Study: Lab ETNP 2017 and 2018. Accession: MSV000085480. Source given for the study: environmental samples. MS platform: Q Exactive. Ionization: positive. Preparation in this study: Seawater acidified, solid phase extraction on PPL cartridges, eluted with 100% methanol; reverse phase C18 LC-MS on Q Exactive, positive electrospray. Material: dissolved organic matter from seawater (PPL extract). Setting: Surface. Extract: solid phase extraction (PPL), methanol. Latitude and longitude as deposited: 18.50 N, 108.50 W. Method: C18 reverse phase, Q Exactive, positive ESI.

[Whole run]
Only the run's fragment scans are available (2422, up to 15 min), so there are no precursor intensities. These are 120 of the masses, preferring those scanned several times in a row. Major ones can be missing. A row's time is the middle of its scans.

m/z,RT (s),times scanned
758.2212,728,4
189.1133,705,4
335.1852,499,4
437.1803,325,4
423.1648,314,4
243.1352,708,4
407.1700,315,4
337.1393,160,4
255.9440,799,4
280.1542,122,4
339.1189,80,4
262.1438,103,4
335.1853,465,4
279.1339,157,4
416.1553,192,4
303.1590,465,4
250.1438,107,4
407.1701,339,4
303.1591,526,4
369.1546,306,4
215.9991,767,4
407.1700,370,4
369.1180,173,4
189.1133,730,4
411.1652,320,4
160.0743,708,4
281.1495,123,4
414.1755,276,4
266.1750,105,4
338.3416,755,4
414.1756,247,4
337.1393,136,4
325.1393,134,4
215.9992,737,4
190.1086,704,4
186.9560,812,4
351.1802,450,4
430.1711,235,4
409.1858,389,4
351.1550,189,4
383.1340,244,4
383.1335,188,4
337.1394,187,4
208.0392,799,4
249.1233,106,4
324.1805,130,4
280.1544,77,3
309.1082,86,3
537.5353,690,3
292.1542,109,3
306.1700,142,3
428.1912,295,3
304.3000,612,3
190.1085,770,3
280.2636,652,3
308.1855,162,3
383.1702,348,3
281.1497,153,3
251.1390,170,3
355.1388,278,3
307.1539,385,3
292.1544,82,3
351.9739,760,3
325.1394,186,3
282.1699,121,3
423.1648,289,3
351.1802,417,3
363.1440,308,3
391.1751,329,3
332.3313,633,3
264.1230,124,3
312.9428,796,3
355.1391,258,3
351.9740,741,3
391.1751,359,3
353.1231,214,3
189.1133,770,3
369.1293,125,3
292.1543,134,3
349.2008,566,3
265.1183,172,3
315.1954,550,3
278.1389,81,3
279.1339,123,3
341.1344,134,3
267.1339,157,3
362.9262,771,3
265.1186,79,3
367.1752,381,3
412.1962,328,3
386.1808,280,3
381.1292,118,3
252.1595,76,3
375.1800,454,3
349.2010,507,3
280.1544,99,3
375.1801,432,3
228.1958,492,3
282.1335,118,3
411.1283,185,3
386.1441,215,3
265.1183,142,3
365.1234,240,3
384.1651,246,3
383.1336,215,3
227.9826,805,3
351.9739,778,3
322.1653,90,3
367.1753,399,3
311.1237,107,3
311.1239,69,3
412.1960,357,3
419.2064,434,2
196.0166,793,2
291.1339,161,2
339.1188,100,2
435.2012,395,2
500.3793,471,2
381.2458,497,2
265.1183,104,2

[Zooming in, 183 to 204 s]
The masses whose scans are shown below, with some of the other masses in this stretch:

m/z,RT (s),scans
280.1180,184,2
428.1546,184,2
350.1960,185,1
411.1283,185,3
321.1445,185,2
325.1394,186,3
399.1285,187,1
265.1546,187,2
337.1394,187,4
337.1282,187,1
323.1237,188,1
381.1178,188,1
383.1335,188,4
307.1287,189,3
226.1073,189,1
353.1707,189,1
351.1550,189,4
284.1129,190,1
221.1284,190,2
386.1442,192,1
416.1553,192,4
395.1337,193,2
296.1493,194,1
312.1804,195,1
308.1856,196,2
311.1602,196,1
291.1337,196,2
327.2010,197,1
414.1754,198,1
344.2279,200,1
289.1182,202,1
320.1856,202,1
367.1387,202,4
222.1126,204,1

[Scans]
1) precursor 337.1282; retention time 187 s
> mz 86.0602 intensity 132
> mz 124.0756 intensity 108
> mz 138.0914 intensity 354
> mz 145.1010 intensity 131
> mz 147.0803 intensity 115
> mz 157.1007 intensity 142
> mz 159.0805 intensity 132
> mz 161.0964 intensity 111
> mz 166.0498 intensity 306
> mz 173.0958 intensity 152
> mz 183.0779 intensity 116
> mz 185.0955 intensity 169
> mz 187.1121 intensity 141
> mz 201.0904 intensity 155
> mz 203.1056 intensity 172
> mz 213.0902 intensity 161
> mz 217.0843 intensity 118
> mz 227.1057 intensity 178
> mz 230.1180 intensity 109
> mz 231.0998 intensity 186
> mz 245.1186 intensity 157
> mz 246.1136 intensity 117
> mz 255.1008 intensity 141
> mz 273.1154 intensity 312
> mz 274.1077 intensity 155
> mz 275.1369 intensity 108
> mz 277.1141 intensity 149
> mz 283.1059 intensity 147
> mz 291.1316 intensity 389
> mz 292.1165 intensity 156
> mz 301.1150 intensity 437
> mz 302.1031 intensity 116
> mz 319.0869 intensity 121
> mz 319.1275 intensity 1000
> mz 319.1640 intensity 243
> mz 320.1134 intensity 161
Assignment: Tentative composition C17H21O7+. Possibly formed in the source.

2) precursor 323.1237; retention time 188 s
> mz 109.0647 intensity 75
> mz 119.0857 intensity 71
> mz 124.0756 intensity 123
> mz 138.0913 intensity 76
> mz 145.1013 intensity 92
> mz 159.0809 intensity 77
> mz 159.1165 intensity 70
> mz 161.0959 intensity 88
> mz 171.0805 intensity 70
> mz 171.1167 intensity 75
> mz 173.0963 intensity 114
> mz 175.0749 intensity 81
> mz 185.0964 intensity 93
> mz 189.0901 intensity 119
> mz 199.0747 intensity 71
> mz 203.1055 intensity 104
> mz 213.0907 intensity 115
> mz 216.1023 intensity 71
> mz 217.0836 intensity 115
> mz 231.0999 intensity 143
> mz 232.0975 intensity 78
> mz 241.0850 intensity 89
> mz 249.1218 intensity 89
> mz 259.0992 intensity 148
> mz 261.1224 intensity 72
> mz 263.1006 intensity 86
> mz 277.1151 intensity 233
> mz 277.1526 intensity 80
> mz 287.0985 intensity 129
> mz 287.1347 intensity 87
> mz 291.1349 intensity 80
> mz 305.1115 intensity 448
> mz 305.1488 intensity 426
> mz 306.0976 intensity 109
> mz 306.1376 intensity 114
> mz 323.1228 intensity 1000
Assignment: Ion formula C15H19N2O6+; adduct and structure open. A better scan would help confirm this.

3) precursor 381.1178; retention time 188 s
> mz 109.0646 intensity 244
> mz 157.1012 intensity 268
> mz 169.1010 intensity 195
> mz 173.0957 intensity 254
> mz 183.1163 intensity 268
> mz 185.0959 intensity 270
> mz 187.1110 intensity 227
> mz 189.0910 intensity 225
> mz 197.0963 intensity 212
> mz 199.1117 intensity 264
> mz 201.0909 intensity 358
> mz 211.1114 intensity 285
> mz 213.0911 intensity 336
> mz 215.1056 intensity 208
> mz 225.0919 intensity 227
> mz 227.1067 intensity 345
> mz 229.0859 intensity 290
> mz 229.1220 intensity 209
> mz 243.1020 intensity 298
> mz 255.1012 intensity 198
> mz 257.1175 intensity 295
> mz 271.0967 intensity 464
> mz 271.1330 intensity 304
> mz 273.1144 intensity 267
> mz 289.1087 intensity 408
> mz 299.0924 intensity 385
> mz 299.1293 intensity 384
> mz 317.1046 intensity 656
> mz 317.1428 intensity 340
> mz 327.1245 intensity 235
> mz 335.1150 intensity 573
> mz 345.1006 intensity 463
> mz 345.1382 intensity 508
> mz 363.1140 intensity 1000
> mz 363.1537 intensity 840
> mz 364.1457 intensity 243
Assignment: Tentative composition C18H21O9+.
Fragment ions: 299.0924: C17H15O5+; 271.0967: C16H15O4+; 257.1175: C16H17O3+; 255.1012: C16H15O3+; 243.1020: C15H15O3+; 229.1220: C15H17O2+; 229.0859: C14H13O3+; 227.1067: C15H15O2+; 225.0919: C15H13O2+; 213.0911: C14H13O2+; 211.1114: C15H15O+; 201.0909: C13H13O2+; 199.1117: C14H15O+; 197.0963: C14H13O+; 189.0910: C12H13O2+; 187.1110: C13H15O+; 185.0959: C13H13O+; 183.1163: C14H15+; 173.0957: C12H13O+; 169.1010: C13H13+; 157.1012: C12H13+; 109.0646: C7H9O+

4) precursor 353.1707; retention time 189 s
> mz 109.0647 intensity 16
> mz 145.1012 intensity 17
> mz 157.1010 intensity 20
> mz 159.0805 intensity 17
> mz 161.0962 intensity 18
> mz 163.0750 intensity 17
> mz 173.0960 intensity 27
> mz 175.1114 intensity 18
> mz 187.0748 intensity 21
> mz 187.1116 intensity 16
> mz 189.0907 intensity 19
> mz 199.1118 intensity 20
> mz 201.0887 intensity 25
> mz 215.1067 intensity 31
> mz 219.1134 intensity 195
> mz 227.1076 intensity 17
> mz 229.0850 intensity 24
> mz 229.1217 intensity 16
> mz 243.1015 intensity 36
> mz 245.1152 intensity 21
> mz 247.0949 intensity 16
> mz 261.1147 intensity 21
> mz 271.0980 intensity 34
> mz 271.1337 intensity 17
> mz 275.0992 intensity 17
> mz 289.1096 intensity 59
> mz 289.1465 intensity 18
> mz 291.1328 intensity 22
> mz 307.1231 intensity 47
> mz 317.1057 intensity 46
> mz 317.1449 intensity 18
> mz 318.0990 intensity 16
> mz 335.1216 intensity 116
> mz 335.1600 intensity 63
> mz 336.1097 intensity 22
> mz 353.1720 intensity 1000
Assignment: Tentative composition C17H25N2O6+. A better scan would help confirm this.

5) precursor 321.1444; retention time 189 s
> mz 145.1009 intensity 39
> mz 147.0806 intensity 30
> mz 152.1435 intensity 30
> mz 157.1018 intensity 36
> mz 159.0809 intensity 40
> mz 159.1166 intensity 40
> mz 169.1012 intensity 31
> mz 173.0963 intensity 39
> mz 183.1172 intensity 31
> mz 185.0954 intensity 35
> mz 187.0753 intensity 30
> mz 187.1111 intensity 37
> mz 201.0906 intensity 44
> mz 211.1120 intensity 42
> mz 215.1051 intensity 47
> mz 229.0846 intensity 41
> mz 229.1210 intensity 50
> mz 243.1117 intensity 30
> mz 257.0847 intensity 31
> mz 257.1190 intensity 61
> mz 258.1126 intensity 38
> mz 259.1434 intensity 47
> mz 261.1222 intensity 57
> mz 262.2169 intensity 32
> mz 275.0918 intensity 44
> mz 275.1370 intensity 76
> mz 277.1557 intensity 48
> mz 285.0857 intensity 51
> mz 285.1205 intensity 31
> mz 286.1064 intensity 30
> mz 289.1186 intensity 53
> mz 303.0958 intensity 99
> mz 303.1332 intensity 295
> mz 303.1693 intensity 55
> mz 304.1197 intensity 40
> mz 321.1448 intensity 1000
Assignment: C16H21N2O5+; most likely C16H20N2O5 as [M+H]+. No structure assigned.
Fragment ions: 321.1448: C16H21N2O5+ (precursor); 303.1332: C16H19N2O4+ (loss of H2O); 289.1186: C15H17N2O4+ (loss of CH4O); 277.1557: C15H21N2O3+ (loss of CO2); 275.0918: C15H15O5+ (loss of CH6N2); 259.1434: C15H19N2O2+ (loss of CH2O3); 258.1126: C15H16NO3+ (loss of CH5NO2); 211.1120: C15H15O+; 201.0906: C13H13O2+; 187.1111: C13H15O+; 187.0753: C12H11O2+; 185.0954: C13H13O+; 183.1172: C14H15+; 173.0963: C12H13O+; 169.1012: C13H13+; 159.1166: C12H15+; 159.0809: C11H11O+; 157.1018: C12H13+; 152.1435: C10H18N+; 147.0806: C10H11O+
Chance of each structure for C16H20N2O5 [M+H]+: CC1CCC2C(OC(=O)C23CCN=N3)C(C)(O)C12C=CC(=O)O2: 0.09; CC1CCC2C(OC(=O)C23CCN=N3)C2(C)OC(=O)C=CC12O: 0.08; other: 0.83

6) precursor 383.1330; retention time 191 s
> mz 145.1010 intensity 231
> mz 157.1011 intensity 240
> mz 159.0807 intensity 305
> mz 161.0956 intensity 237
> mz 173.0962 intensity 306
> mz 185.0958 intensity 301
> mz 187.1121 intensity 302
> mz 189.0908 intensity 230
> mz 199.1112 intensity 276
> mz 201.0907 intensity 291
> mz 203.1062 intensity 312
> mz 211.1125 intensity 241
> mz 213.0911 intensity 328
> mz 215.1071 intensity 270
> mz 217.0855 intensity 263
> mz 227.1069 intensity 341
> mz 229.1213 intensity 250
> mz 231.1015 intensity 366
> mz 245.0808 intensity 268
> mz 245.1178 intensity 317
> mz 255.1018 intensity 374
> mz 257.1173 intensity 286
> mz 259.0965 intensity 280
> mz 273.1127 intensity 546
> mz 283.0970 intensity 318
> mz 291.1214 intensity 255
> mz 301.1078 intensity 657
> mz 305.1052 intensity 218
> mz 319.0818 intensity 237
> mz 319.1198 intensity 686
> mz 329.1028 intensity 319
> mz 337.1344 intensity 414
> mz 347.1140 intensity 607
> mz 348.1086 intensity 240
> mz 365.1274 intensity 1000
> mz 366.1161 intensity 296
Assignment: By mass alone: 157.1011 C12H13+. No formula scored well. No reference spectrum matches.

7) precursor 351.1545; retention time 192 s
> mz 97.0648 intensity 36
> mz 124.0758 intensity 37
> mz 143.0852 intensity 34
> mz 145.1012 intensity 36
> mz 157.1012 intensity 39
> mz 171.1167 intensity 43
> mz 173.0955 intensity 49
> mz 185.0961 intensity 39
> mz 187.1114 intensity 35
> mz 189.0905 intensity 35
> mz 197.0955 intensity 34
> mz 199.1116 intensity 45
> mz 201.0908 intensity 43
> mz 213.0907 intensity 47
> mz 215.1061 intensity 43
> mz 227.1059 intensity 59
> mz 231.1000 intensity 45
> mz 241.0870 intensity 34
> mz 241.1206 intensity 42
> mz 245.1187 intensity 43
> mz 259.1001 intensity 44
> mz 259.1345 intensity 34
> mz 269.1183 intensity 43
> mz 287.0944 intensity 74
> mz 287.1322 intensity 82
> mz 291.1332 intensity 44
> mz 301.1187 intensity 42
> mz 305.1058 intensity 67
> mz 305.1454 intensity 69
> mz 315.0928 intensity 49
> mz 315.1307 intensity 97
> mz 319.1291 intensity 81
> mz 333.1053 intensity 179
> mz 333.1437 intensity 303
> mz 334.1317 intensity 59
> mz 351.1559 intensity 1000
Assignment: Tentative composition C17H23N2O6+.
Fragment ions: 351.1559: C17H23N2O6+ (precursor); 333.1437: C17H21N2O5+ (loss of H2O); 319.1291: C16H19N2O5+ (loss of CH4O); 301.1187: C16H17N2O4+; 291.1332: C15H19N2O4+ (loss of C2H4O2); 241.0870: C15H13O3+; 227.1059: C15H15O2+; 215.1061: C14H15O2+; 213.0907: C14H13O2+; 201.0908: C13H13O2+; 199.1116: C14H15O+; 197.0955: C14H13O+; 189.0905: C12H13O2+; 187.1114: C13H15O+; 185.0961: C13H13O+; 173.0955: C12H13O+; 171.1167: C13H15+; 157.1012: C12H13+; 143.0852: C11H11+; 124.0758: C7H10NO+; 97.0648: C6H9O+

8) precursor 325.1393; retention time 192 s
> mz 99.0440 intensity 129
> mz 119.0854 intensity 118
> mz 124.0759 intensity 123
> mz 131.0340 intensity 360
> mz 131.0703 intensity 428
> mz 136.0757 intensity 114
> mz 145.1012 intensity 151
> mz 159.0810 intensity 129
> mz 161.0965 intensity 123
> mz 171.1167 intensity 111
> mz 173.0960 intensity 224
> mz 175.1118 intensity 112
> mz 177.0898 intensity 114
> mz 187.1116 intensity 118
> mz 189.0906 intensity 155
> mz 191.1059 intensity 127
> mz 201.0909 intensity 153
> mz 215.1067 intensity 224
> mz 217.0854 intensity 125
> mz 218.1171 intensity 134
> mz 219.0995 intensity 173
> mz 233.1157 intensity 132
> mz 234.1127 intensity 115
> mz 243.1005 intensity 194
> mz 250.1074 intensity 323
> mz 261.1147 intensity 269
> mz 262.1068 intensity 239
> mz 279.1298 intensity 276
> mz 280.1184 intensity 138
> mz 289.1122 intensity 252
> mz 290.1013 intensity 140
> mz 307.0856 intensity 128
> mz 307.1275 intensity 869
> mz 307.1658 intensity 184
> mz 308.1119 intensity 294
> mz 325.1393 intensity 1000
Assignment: Tentative composition C15H21N2O6+.
Fragment ions: 325.1393: C15H21N2O6+ (precursor); 308.1119: C15H18NO6+ (loss of NH3); 280.1184: C14H18NO5+ (loss of CH3NO); 262.1068: C14H16NO4+ (loss of CH5NO2); 250.1074: C13H16NO4+ (loss of C2H5NO2); 234.1127: C13H16NO3+ (loss of C2H5NO3); 218.1171: C13H16NO2+; 217.0854: C13H13O3+; 215.1067: C14H15O2+; 201.0909: C13H13O2+; 191.1059: C12H15O2+; 189.0906: C12H13O2+; 187.1116: C13H15O+; 175.1118: C12H15O+; 173.0960: C12H13O+; 171.1167: C13H15+; 161.0965: C11H13O+; 159.0810: C11H11O+; 136.0757: C8H10NO+; 131.0703: C6H11O3+; 131.0340: C5H7O4+; 124.0759: C7H10NO+; 119.0854: C9H11+; 99.0440: C5H7O2+

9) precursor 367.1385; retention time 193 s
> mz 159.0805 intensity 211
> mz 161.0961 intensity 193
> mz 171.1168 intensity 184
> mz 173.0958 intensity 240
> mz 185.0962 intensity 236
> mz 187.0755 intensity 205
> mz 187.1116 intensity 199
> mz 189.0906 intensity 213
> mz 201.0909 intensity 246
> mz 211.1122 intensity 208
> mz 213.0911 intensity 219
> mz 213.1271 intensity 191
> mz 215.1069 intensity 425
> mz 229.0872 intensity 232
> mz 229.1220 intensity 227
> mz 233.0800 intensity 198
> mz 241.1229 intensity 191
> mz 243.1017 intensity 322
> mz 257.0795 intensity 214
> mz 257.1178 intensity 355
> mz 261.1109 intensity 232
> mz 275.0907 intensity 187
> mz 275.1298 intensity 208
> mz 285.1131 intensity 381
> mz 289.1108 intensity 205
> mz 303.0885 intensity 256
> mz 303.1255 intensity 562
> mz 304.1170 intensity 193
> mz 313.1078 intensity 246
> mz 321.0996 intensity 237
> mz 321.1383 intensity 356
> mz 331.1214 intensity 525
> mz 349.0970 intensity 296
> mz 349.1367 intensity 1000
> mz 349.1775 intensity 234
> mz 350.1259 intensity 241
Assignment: C18H23O8+; most likely C18H22O8 as [M+H]+. No structure assigned.
Fragment ions: 313.1078: C18H17O5+ (loss of 3 H2O); 285.1131: C17H17O4+; 275.0907: C15H15O5+ (loss of C3H8O3); 257.1178: C16H17O3+; 243.1017: C15H15O3+; 241.1229: C16H17O2+; 233.0800: C13H13O4+; 229.1220: C15H17O2+; 215.1069: C14H15O2+; 213.1271: C15H17O+; 213.0911: C14H13O2+; 211.1122: C15H15O+; 201.0909: C13H13O2+; 189.0906: C12H13O2+; 187.1116: C13H15O+; 187.0755: C12H11O2+; 185.0962: C13H13O+; 173.0958: C12H13O+; 171.1168: C13H15+; 161.0961: C11H13O+; 159.0805: C11H11O+

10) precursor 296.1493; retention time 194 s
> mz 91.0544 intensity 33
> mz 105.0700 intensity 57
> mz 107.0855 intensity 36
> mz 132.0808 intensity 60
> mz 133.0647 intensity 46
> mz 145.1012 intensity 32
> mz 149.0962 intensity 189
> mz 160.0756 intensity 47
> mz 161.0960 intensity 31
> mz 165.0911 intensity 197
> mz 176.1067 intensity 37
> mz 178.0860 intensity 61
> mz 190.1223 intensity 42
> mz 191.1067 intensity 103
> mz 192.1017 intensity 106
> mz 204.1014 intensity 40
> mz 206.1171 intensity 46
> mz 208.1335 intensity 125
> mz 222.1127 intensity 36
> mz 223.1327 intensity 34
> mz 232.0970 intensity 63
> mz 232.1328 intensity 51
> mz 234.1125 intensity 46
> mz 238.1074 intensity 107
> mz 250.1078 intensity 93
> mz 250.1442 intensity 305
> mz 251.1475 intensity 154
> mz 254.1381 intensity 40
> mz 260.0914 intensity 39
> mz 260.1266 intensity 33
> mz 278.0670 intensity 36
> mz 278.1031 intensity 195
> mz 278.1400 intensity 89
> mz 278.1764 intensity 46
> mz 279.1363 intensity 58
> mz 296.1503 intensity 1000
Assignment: C15H22NO5+; most likely C15H21NO5 as [M+H]+. No structure assigned.
Fragment ions: 296.1503: C15H22NO5+ (precursor); 254.1381: C13H20NO4+ (loss of C2H2O); 250.1442: C14H20NO3+ (loss of CH2O2); 250.1078: C13H16NO4+ (loss of C2H6O); 238.1074: C12H16NO4+ (loss of C3H6O); 234.1125: C13H16NO3+ (loss of C2H6O2); 232.1328: C14H18NO2+ (loss of CH2O2 + H2O); 232.0970: C13H14NO3+; 223.1327: C13H19O3+ (loss of C2H3NO2); 222.1127: C12H16NO3+ (loss of C3H6O2); 208.1335: C12H18NO2+ (loss of C3H4O3); 206.1171: C12H16NO2+ (loss of C3H6O3); 204.1014: C12H14NO2+ (loss of C3H8O3); 192.1017: C11H14NO2+; 191.1067: C12H15O2+; 190.1223: C12H16NO+; 178.0860: C10H12NO2+; 176.1067: C11H14NO+; 165.0911: C10H13O2+; 161.0960: C11H13O+; 160.0756: C10H10NO+; 149.0962: C10H13O+; 133.0647: C9H9O+; 132.0808: C9H10N+; 107.0855: C8H11+; 105.0700: C8H9+; 91.0544: C7H7+

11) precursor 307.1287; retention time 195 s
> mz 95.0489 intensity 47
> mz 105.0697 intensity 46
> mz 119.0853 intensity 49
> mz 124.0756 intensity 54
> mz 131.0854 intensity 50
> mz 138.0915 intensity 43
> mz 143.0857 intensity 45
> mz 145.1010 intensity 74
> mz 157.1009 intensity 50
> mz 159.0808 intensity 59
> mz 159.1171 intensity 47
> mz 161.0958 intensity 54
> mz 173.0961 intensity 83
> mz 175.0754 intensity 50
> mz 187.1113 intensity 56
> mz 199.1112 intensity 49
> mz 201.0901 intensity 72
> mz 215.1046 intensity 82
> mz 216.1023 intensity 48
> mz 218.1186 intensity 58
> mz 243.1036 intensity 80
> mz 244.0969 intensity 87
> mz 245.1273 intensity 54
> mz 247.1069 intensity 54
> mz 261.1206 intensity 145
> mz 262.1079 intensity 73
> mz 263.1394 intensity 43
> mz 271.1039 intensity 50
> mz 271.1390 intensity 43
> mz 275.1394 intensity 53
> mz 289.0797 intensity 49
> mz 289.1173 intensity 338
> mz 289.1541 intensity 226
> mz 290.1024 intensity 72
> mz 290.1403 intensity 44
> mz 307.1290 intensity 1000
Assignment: Tentative composition C15H19N2O5+.
Fragment ions: 307.1290: C15H19N2O5+ (precursor); 290.1024: C15H16NO5+ (loss of NH3); 263.1394: C14H19N2O3+ (loss of CO2); 262.1079: C14H16NO4+ (loss of CH3NO); 247.1069: C13H15N2O3+ (loss of C2H4O2); 244.0969: C14H14NO3+ (loss of CH5NO2); 218.1186: C13H16NO2+ (loss of C2H3NO3); 216.1023: C13H14NO2+ (loss of C2H5NO3); 201.0901: C13H13O2+; 199.1112: C14H15O+; 187.1113: C13H15O+; 175.0754: C11H11O2+; 173.0961: C12H13O+; 161.0958: C11H13O+; 159.1171: C12H15+; 159.0808: C11H11O+; 157.1009: C12H13+; 143.0857: C11H11+; 138.0915: C8H12NO+; 131.0854: C10H11+; 124.0756: C7H10NO+; 119.0853: C9H11+; 105.0697: C8H9+; 95.0489: C6H7O+

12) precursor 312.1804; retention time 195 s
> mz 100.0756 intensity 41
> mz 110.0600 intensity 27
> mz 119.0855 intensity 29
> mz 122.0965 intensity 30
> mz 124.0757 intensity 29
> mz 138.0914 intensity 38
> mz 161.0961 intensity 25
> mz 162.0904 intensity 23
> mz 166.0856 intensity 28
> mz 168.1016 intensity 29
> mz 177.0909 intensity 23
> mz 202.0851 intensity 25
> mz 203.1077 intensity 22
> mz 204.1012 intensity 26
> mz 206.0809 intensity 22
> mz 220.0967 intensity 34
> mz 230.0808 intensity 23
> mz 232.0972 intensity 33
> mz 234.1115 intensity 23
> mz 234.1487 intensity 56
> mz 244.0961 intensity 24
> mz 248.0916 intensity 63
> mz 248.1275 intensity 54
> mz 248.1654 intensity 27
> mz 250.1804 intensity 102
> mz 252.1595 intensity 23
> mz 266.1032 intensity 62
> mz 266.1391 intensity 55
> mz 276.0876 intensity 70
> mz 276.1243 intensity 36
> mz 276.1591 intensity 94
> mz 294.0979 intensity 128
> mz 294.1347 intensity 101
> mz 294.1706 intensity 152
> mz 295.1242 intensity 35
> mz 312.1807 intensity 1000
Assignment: Tentative composition C16H26NO5+.
Fragment ions: 312.1807: C16H26NO5+ (precursor); 294.1706: C16H24NO4+ (loss of H2O); 276.1591: C16H22NO3+ (loss of 2 H2O); 266.1391: C14H20NO4+ (loss of C2H6O); 252.1595: C14H22NO3+ (loss of C2H4O2); 250.1804: C15H24NO2+ (loss of CH2O3); 248.1654: C15H22NO2+ (loss of CH2O2 + H2O); 248.1275: C14H18NO3+; 234.1487: C14H20NO2+ (loss of C2H6O3); 232.0972: C13H14NO3+; 203.1077: C13H15O2+; 177.0909: C11H13O2+; 168.1016: C9H14NO2+; 166.0856: C9H12NO2+; 162.0904: C10H12NO+; 161.0961: C11H13O+; 138.0914: C8H12NO+; 124.0757: C7H10NO+; 122.0965: C8H12N+; 119.0855: C9H11+; 110.0600: C6H8NO+; 100.0756: C5H10NO+

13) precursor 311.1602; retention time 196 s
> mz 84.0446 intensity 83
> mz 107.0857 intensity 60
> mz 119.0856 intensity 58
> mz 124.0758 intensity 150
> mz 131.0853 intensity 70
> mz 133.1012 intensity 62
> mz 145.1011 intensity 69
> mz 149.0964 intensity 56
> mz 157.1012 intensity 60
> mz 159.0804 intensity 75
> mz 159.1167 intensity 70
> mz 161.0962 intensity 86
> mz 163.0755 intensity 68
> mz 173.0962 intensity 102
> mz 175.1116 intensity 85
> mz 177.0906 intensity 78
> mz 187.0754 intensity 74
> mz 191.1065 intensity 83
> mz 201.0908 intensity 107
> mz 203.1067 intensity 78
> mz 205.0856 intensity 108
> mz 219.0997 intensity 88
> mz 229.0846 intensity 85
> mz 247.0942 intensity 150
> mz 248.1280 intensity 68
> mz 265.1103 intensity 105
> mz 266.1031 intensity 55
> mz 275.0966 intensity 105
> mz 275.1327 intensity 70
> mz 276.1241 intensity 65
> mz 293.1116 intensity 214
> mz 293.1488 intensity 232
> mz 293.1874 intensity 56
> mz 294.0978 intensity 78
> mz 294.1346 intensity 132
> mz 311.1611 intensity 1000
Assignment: Tentative composition C15H23N2O5+.
Fragment ions: 311.1611: C15H23N2O5+ (precursor); 294.1346: C15H20NO5+ (loss of NH3); 293.1488: C15H21N2O4+ (loss of H2O); 266.1031: C13H16NO5+ (loss of C2H7N); 248.1280: C14H18NO3+ (loss of CH5NO2); 205.0856: C12H13O3+; 203.1067: C13H15O2+; 201.0908: C13H13O2+; 191.1065: C12H15O2+; 187.0754: C12H11O2+; 177.0906: C11H13O2+; 175.1116: C12H15O+; 173.0962: C12H13O+; 163.0755: C10H11O2+; 161.0962: C11H13O+; 159.1167: C12H15+; 159.0804: C11H11O+; 157.1012: C12H13+; 149.0964: C10H13O+; 133.1012: C10H13+; 131.0853: C10H11+; 124.0758: C7H10NO+; 119.0856: C9H11+; 107.0857: C8H11+; 84.0446: C4H6NO+

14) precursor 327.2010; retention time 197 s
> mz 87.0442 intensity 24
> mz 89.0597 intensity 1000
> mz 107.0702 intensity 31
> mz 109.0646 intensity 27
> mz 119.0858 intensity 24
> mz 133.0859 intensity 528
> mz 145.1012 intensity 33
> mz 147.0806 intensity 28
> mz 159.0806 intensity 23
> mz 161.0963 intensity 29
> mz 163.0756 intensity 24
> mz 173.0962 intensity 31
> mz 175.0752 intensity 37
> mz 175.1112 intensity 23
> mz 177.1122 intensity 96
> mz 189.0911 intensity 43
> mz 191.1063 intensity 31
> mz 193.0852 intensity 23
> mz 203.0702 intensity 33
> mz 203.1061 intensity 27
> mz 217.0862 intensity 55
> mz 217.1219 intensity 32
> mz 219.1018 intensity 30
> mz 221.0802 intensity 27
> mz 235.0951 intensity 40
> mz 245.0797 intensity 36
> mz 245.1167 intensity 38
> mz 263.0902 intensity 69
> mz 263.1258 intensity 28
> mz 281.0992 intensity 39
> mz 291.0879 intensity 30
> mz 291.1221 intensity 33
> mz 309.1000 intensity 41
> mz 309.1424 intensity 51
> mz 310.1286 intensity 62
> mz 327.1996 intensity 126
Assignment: Likely heptaethylene glycol, OCCOCCOCCOCCOCCOCCOCCO or a close isomer (C14H30O8, [M+H]+).
Fragment ions: 327.1996: C14H31O8+ (precursor); 177.1122: C8H17O4+; 133.0859: C6H13O3+; 89.0597: C4H9O2+
Chance of each structure for C14H30O8 [M+H]+: heptaethylene glycol, OCCOCCOCCOCCOCCOCCOCCO: 0.14; other: 0.86

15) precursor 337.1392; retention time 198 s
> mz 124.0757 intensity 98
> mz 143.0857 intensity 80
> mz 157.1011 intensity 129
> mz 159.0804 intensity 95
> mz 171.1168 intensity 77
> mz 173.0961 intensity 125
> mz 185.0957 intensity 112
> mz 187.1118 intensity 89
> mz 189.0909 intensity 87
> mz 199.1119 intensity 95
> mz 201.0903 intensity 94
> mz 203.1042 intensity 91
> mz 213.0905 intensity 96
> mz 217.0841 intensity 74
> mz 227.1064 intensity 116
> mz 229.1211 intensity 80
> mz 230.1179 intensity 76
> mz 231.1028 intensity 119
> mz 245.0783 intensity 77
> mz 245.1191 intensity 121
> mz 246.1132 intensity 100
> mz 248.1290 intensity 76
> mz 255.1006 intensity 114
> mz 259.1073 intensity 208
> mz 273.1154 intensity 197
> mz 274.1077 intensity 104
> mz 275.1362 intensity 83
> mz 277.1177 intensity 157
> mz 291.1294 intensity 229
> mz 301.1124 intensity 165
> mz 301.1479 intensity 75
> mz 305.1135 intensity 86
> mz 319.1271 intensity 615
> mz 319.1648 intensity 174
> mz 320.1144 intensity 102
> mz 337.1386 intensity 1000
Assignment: Tentative composition C16H21N2O6+.

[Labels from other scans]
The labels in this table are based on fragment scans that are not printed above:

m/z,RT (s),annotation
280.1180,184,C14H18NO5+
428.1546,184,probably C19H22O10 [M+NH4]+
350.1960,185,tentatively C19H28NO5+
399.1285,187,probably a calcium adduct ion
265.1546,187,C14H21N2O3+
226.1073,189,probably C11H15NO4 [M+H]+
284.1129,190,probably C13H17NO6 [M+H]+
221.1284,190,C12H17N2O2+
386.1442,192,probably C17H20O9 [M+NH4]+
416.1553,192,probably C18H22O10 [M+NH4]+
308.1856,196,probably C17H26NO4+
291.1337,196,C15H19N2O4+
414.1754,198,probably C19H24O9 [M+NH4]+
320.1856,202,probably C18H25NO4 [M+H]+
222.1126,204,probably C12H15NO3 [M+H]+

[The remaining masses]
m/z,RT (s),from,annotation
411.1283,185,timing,probably [M+H]+ of the molecule that gives 428.1546 (C19H22O10)
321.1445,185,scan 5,probably C16H20N2O5 [M+H]+
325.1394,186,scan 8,tentatively C15H21N2O6+
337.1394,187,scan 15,tentatively C16H21N2O6+
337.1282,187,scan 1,tentatively C17H21O7+
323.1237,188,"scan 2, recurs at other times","probably C15H19N2O6+ (perhaps background, or a peak's tail)"
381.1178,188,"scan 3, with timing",probably [M+H-H2O]+ of the molecule that gives 416.1553 (C18H22O10)
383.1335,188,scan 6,unlabelled
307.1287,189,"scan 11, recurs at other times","tentatively C15H19N2O5+ (perhaps background, or a peak's tail)"
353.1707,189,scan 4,tentatively C17H25N2O6+
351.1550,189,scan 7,tentatively C17H23N2O6+
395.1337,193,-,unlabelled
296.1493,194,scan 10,probably C15H21NO5 [M+H]+
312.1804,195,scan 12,tentatively C16H26NO5+
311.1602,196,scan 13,tentatively C15H23N2O5+
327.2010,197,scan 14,"likely heptaethylene glycol or an isomer, C14H30O8 [M+H]+, usually a lab contaminant"
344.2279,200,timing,"probably [M+NH4]+ of the molecule that gives 327.2010 (likely heptaethylene glycol or an isomer), usually a lab contaminant"
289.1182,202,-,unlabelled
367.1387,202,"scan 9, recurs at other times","probably C18H22O8 [M+H]+ (perhaps background, or a peak's tail)"

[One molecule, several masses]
- At 184 s, 2 masses probably come from one molecule, C19H22O10: 428.1546 [M+NH4]+ and 411.1283 [M+H]+.
- At 192 s, 2 masses probably come from one molecule, C18H22O10: 416.1553 [M+NH4]+ and 381.1178 [M+H-H2O]+.
- At 197 s, 2 masses probably come from one molecule, likely heptaethylene glycol or an isomer (C14H30O8), usually a lab contaminant: 327.2010 [M+H]+ and 344.2279 [M+NH4]+.